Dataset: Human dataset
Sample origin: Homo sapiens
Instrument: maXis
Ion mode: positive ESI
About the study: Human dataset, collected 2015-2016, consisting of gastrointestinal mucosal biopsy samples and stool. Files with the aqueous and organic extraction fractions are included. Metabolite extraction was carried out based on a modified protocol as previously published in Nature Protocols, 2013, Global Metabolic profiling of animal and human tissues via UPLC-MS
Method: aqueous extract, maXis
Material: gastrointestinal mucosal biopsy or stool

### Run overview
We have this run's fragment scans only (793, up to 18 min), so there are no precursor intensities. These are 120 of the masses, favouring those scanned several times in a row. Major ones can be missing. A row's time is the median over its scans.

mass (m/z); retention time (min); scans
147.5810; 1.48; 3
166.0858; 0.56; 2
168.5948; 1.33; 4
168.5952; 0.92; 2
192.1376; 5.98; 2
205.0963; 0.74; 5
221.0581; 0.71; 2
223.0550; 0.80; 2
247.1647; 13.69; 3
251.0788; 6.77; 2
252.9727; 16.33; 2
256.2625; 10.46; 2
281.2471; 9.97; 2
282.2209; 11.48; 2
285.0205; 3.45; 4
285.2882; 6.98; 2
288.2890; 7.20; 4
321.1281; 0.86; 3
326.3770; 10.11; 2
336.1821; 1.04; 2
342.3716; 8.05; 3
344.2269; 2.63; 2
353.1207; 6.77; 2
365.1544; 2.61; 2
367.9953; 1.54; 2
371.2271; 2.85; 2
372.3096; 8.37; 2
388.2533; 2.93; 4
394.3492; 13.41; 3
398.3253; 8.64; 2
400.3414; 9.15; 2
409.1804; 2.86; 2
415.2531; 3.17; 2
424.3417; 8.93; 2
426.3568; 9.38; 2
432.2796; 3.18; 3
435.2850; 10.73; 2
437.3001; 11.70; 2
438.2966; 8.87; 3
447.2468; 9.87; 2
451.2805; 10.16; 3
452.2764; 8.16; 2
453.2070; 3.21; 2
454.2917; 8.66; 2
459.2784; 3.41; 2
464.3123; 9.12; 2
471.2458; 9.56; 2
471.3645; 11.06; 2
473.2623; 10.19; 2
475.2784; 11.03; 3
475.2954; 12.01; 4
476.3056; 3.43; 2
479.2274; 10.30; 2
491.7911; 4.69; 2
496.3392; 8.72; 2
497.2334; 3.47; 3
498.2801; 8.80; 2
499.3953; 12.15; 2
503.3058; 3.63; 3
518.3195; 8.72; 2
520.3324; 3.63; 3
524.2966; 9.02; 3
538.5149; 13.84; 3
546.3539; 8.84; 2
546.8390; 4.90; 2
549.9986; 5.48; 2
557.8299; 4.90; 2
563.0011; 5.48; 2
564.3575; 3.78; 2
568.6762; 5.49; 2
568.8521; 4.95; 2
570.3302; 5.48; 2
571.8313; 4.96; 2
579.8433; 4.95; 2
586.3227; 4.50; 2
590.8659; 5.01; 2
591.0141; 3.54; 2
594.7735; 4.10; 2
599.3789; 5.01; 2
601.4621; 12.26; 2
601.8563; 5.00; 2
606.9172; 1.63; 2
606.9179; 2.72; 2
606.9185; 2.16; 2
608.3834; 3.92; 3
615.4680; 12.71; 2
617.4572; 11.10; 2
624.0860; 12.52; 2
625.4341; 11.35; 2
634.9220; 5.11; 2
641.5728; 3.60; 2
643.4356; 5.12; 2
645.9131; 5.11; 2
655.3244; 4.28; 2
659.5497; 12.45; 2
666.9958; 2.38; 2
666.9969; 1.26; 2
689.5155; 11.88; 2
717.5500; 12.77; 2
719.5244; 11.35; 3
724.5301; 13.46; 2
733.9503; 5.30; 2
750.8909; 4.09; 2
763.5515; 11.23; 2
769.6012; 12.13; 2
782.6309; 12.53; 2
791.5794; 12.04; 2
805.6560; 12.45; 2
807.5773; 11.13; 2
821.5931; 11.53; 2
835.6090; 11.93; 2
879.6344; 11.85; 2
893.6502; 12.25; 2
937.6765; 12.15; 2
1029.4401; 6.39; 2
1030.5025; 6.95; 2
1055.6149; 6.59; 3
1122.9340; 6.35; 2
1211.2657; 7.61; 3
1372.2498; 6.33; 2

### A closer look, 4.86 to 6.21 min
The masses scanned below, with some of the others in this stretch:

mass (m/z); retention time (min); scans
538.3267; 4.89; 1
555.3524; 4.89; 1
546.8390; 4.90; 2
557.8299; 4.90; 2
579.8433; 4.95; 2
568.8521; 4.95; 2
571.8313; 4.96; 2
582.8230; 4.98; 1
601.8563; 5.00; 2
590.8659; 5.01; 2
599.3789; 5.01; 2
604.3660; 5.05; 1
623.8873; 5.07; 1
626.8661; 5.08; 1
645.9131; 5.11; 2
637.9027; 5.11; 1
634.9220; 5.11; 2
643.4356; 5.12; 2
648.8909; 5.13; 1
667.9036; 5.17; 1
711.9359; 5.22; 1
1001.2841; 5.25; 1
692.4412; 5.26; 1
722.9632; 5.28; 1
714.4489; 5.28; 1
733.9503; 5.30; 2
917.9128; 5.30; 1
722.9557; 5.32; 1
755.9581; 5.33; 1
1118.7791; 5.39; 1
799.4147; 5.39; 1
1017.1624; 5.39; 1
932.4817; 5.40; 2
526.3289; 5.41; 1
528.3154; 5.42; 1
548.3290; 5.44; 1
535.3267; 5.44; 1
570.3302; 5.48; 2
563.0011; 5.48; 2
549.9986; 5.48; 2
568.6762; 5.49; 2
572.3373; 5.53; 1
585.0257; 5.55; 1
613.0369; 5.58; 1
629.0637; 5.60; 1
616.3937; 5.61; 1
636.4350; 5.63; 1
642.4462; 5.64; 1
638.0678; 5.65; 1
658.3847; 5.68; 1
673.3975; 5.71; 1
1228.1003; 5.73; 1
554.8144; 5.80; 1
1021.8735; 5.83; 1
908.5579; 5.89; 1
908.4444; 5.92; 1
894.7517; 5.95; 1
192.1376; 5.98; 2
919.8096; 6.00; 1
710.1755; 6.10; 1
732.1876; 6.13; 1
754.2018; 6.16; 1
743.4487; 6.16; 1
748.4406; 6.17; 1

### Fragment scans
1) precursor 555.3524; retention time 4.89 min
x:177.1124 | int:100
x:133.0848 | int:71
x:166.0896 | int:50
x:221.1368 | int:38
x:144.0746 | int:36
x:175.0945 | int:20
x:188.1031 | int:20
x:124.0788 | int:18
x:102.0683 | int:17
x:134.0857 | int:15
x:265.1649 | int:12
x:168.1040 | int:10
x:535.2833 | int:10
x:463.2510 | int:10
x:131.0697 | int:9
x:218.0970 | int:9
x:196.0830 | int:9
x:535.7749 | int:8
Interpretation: Best ion formula, uncertain: C26H47N6O7+. This spectrum alone may not be enough to confirm it. (p = 0.59).
Peak formulas, by exact mass:
- 463.2510: C23H35N4O6+
- 218.0970: C16H12N+
- 196.0830: C7H10N5O2+
- 188.1031: C7H14N3O3+
- 131.0697: C6H11O3+

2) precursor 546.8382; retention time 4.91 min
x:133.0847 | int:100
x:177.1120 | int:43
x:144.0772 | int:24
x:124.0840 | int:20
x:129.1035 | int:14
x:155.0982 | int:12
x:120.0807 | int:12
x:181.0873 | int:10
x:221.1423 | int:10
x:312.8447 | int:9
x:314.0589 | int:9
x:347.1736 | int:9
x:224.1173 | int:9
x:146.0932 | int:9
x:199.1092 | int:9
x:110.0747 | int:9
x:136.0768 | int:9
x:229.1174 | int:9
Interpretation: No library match. Formula: undetermined. Fragments with one fitting formula: 120.0807 C8H10N+.

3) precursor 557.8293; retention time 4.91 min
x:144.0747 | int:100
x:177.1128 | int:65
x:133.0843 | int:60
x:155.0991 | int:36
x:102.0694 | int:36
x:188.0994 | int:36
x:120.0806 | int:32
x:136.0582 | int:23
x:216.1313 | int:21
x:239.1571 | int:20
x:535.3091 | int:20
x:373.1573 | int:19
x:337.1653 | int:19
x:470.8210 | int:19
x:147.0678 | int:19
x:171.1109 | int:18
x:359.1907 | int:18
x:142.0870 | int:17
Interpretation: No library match. Formula: undetermined. Fragments with one fitting formula: 142.0870 C7H12NO2+, 120.0806 C8H10N+.

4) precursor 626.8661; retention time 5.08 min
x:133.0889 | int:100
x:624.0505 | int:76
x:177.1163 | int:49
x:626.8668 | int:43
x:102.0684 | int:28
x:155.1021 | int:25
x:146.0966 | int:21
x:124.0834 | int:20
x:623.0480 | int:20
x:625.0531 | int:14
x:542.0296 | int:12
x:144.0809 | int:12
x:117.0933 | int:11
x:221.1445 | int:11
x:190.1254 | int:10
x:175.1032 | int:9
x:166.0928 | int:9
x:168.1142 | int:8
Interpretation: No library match. Formula: undetermined. Fragments with one fitting formula: 146.0966 C10H12N+, 144.0809 C10H10N+.

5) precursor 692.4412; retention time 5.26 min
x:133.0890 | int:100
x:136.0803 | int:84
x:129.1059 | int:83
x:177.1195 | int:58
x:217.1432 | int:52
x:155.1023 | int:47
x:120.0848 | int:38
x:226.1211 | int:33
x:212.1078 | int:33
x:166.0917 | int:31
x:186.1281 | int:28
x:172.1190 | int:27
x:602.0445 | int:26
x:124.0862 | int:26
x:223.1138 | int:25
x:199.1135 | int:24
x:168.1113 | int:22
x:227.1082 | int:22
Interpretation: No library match. Formula: undetermined.

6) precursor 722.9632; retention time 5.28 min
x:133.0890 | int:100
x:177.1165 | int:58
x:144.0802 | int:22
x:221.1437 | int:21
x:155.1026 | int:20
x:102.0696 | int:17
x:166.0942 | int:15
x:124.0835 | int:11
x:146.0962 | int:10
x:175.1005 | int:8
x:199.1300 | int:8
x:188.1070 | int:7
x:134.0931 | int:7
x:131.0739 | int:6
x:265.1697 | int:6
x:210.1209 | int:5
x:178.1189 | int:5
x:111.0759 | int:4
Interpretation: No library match. Formula: undetermined. Fragments with one fitting formula: 146.0962 C10H12N+, 144.0802 C10H10N+.

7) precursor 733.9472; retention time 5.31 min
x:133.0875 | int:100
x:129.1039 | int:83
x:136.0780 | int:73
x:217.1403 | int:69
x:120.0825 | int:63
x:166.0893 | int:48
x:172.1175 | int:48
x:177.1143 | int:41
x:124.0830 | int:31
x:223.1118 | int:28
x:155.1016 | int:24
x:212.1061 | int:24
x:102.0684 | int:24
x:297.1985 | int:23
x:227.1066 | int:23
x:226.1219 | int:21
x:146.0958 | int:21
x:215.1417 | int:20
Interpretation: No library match. Formula: undetermined. Fragments with one fitting formula: 172.1175 C6H14N5O+, 146.0958 C10H12N+.

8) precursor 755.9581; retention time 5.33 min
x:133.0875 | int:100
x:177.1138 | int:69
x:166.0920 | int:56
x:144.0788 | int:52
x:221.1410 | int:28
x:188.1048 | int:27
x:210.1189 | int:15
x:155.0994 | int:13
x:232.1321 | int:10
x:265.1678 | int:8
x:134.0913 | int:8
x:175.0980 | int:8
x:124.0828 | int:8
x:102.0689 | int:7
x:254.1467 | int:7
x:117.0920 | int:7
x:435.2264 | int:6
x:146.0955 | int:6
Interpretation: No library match. Formula: undetermined. Fragments with one fitting formula: 117.0920 C6H13O2+.

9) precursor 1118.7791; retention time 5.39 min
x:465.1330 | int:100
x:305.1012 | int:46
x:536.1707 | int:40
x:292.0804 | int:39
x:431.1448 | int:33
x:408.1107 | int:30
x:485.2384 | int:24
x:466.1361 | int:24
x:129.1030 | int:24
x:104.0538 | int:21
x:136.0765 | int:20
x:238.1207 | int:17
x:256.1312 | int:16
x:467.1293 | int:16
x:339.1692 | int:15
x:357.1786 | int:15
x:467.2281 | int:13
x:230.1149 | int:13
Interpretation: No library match. Formula: undetermined. Fragments with one fitting formula: 136.0765 C8H10NO+, 129.1030 C6H13N2O+.

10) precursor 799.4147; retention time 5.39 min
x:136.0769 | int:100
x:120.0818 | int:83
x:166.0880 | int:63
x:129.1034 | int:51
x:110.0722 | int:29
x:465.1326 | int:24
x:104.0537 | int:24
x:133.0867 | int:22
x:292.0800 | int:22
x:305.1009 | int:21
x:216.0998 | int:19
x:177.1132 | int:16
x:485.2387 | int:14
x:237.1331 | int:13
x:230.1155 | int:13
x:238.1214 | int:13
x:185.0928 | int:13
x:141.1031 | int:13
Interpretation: Best ion formula, uncertain: C36H55N12O9+. (p = 0.78).
Peak formulas, by exact mass:
- 238.1214: C16H16NO+
- 185.0928: C8H13N2O3+
- 141.1031: C7H13N2O+

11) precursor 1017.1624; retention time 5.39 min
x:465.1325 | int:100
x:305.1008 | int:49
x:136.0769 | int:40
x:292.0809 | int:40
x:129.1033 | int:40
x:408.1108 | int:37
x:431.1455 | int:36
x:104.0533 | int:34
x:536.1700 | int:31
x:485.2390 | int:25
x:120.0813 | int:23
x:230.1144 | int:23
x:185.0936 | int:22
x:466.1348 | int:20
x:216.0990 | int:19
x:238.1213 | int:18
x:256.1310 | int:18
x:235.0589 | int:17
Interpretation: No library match. Formula: undetermined. Fragments with one fitting formula: 120.0813 C8H10N+.

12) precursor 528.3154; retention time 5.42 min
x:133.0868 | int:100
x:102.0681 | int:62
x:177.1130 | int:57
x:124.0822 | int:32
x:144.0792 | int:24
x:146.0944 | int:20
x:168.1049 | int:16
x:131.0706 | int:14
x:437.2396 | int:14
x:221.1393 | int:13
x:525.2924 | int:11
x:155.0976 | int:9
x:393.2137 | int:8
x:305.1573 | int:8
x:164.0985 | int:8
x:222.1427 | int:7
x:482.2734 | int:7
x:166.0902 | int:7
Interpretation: [M+H]+ of C22H45N3O11; best candidate, uncertain: [N-]=[N+]=NCCOCCOCCOCCOCCOCCOCCOCCOCCOCCOCCO. A better scan would help confirm this. (p = 0.61).
Peak formulas, by exact mass:
- 482.2734: C20H40N3O10+ (C2H6O lost)
- 437.2396: C20H37O10+ (C2H9N3O lost)
- 305.1573: C14H25O7+
- 222.1427: C8H20N3O4+
- 221.1393: C10H21O5+
- 177.1130: C8H17O4+
- 144.0792: C10H10N+
- 133.0868: C6H13O3+
- 131.0706: C6H11O3+
Candidates for C22H45N3O11 [M+H]+, with the chance of each:
- [N-]=[N+]=NCCOCCOCCOCCOCCOCCOCCOCCOCCOCCOCCO, p=61%
- other, p=39%

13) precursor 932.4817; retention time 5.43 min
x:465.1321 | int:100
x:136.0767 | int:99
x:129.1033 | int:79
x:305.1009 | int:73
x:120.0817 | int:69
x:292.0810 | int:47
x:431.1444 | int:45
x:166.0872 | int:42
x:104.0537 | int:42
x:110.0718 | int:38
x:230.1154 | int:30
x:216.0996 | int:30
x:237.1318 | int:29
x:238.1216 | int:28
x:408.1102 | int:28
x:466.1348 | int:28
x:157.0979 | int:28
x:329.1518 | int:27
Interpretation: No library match. Formula: undetermined. Fragments with one fitting formula: 120.0817 C8H10N+.

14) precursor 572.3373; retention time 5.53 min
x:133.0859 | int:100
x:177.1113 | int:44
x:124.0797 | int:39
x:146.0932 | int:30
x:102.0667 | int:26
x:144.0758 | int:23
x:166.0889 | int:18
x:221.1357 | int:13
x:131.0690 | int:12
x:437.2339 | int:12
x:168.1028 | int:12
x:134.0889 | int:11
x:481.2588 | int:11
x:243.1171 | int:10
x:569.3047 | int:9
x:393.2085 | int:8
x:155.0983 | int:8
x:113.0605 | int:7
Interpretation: [M+H]+ of C24H49N3O12; best candidate, uncertain: [N-]=[N+]=NCCOCCOCCOCCOCCOCCOCCOCCOCCOCCOCCOCCO. A better scan would help confirm this. (p = 0.68).
Peak formulas, by exact mass:
- 481.2588: C22H41O11+ (C2H9N3O lost)
- 437.2339: C20H37O10+
- 393.2085: C18H33O9+
- 177.1113: C8H17O4+
- 168.1028: C9H14NO2+
- 144.0758: C5H10N3O2+
- 133.0859: C6H13O3+
- 131.0690: C6H11O3+
- 113.0605: C6H9O2+
- 102.0667: C3H8N3O+
Candidates for C24H49N3O12 [M+H]+, with the chance of each:
- [N-]=[N+]=NCCOCCOCCOCCOCCOCCOCCOCCOCCOCCOCCOCCO, p=68%
- other, p=32%

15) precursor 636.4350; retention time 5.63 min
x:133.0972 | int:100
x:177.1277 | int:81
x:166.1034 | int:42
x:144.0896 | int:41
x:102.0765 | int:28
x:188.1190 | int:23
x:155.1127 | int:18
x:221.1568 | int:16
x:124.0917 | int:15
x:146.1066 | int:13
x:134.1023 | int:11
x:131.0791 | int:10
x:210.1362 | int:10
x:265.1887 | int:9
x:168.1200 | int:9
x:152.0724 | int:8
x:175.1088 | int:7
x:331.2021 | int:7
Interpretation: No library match. Formula: undetermined.

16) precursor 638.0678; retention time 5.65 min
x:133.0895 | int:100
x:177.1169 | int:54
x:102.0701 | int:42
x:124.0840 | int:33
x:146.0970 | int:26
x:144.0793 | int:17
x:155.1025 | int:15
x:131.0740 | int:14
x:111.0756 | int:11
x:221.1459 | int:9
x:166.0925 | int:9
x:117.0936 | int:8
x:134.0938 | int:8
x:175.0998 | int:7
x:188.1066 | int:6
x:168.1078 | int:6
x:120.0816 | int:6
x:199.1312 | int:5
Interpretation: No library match. Formula: undetermined. Fragments with one fitting formula: 146.0970 C10H12N+, 120.0816 C8H10N+.

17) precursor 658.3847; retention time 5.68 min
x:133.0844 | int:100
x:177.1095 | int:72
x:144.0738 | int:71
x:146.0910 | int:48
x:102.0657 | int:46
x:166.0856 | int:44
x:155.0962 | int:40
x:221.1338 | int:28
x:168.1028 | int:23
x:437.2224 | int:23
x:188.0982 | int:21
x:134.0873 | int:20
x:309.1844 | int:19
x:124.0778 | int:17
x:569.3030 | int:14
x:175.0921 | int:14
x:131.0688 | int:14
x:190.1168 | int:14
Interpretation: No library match. Formula: undetermined. Fragments with one fitting formula: 168.1028 C9H14NO2+, 146.0910 C5H12N3O2+.

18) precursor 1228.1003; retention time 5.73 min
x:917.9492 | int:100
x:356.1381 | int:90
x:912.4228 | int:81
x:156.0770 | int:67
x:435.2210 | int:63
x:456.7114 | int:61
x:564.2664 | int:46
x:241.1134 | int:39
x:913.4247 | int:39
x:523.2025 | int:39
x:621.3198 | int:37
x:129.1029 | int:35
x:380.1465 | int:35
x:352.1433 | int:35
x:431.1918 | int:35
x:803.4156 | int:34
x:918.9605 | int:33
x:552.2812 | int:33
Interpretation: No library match. Formula: undetermined. Fragments with one fitting formula: 129.1029 C6H13N2O+.

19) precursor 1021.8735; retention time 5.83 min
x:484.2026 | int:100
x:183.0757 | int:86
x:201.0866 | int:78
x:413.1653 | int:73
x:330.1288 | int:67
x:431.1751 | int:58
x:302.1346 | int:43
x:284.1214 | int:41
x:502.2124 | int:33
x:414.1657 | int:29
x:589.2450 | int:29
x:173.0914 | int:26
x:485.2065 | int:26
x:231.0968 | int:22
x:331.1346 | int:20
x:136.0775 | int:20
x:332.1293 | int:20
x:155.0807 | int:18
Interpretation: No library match. Formula: undetermined.

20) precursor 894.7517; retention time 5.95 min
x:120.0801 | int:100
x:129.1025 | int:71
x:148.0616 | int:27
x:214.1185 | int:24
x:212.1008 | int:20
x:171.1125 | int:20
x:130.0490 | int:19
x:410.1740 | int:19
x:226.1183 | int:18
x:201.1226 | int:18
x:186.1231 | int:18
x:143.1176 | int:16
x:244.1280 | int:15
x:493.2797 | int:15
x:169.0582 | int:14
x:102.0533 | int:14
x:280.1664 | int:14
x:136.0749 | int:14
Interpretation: Best ion formula, uncertain: C57H100NO6+.

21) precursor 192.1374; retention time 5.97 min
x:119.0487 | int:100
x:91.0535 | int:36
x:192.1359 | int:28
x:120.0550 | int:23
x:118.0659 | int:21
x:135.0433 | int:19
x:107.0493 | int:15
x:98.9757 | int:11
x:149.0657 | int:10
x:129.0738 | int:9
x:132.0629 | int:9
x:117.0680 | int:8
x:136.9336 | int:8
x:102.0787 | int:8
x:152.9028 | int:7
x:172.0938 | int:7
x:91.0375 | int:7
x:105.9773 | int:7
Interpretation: Ion C12H18NO+, likely [M+H]+ of C12H17NO; structure open. (p = 0.98). Likely class: Benzene and substituted derivatives.
Peak formulas, by exact mass:
- 192.1359: precursor
- 119.0487: C8H7O+ (C4H11N lost)
- 118.0659: C8H8N+ (C4H10O lost)
- 107.0493: C7H7O+ (C5H11N lost)
- 91.0535: C7H7+
Candidates for C12H17NO [M+H]+, with the chance of each:
- DEET, CCN(CC)C(=O)c1cccc(C)c1, p=28%
- N,N-diethyl-4-methylbenzamide, CCN(CC)C(=O)c1ccc(C)cc1, p=9%
- N,N-diethyl-2-methylbenzamide, CCN(CC)C(=O)c1ccccc1C, p=4%
- other, p=59%

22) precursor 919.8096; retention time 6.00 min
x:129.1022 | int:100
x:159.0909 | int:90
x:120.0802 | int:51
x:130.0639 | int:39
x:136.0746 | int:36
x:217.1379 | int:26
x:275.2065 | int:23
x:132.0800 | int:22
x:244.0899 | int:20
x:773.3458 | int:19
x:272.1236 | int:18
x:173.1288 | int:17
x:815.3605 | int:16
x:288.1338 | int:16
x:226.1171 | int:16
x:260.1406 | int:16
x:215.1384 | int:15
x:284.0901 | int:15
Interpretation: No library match. Formula: undetermined. Fragments with one fitting formula: 159.0909 C10H11N2+, 120.0802 C8H10N+.

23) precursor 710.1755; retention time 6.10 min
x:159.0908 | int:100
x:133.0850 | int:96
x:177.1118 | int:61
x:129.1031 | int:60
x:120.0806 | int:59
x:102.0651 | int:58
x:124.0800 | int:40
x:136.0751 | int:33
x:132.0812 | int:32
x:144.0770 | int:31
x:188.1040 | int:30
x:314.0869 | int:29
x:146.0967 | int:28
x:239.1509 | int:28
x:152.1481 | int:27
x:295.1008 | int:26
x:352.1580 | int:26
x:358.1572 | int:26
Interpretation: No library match. Formula: undetermined. Fragments with one fitting formula: 146.0967 C10H12N+, 132.0812 C9H10N+, 129.1031 C6H13N2O+, 120.0806 C8H10N+, 102.0651 C3H8N3O+.

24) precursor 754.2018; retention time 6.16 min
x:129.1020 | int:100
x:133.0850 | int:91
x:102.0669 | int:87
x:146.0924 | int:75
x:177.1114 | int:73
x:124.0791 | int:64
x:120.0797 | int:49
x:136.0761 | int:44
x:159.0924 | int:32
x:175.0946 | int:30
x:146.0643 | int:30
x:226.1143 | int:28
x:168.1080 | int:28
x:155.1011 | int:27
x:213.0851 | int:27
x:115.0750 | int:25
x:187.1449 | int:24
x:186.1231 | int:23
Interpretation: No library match. Formula: undetermined. Fragments with one fitting formula: 136.0761 C8H10NO+.

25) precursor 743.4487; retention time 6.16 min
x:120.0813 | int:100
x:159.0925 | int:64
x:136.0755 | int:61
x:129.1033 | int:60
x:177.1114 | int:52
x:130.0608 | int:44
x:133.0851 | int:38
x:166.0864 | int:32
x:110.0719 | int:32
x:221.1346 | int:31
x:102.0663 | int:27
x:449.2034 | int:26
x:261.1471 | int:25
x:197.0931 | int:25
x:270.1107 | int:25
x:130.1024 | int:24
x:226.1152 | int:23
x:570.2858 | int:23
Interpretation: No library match. Formula: undetermined. Fragments with one fitting formula: 120.0813 C8H10N+.

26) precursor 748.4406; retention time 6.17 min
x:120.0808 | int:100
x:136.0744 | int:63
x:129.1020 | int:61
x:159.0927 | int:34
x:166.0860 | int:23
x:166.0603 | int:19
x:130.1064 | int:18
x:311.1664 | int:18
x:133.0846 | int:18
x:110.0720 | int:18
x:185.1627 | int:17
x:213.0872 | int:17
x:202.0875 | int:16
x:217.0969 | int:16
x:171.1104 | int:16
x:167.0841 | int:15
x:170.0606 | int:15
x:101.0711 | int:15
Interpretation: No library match. Formula: undetermined. Fragments with one fitting formula: 120.0808 C8H10N+, 101.0711 C4H9N2O+.

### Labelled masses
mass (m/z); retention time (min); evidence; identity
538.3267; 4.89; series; likely a PEG-type polymer or detergent, in a series with steps of C2H4O
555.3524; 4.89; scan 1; tentatively C26H47N6O7+
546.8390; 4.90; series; likely a PEG-type polymer or detergent, in a series with steps of C2H4O
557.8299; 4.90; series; likely a PEG-type polymer or detergent, in a series with steps of C2H4O
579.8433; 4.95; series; likely a PEG-type polymer or detergent, in a series with steps of C2H4O
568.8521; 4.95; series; likely a PEG-type polymer or detergent, in a series with steps of C2H4O
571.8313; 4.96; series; likely a PEG-type polymer or detergent, in a series with steps of C2H4O
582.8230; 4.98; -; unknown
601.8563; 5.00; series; likely a PEG-type polymer or detergent, in a series with steps of C2H4O
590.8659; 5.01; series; likely a PEG-type polymer or detergent, in a series with steps of C2H4O
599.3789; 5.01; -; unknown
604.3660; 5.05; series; likely a PEG-type polymer or detergent, in a series with steps of C2H4O
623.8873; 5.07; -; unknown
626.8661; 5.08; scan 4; unknown
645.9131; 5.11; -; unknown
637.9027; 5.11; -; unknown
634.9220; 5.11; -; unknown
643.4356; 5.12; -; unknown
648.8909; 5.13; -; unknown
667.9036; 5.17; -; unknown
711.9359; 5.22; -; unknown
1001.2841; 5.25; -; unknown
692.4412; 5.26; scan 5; unknown
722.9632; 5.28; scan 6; unknown
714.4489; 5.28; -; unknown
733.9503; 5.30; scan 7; unknown
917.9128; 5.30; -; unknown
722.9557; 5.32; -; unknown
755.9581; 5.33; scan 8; unknown
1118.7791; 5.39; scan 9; unknown
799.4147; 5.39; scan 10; tentatively C36H55N12O9+
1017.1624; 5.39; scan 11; unknown
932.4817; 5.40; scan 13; unknown
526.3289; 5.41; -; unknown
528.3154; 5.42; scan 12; tentatively [N-]=[N+]=NCCOCCOCCOCCOCCOCCOCCOCCOCCOCCOCCO, C22H45N3O11 [M+H]+, usually a lab contaminant
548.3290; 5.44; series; likely a PEG-type polymer or detergent, in a series with steps of C2H4O
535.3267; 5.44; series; likely a PEG-type polymer or detergent, in a series with steps of C2H4O
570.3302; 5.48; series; likely a PEG-type polymer or detergent, in a series with steps of C2H4O
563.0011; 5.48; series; likely a PEG-type polymer or detergent, in a series with steps of C2H4O
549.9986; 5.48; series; likely a PEG-type polymer or detergent, in a series with steps of C2H4O
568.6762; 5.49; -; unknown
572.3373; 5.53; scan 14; tentatively [N-]=[N+]=NCCOCCOCCOCCOCCOCCOCCOCCOCCOCCOCCOCCO, C24H49N3O12 [M+H]+, usually a lab contaminant
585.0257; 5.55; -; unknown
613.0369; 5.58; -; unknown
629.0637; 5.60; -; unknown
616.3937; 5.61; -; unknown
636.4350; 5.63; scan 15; unknown
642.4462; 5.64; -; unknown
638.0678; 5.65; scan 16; unknown
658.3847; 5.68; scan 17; unknown
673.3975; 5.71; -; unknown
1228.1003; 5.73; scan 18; unknown
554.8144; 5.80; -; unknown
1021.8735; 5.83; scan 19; unknown
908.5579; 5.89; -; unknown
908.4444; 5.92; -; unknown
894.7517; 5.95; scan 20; tentatively C57H100NO6+
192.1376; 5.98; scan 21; probably C12H17NO [M+H]+
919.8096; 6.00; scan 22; unknown
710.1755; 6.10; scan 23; unknown
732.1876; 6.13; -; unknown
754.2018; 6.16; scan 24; unknown
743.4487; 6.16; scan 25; unknown
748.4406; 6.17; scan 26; unknown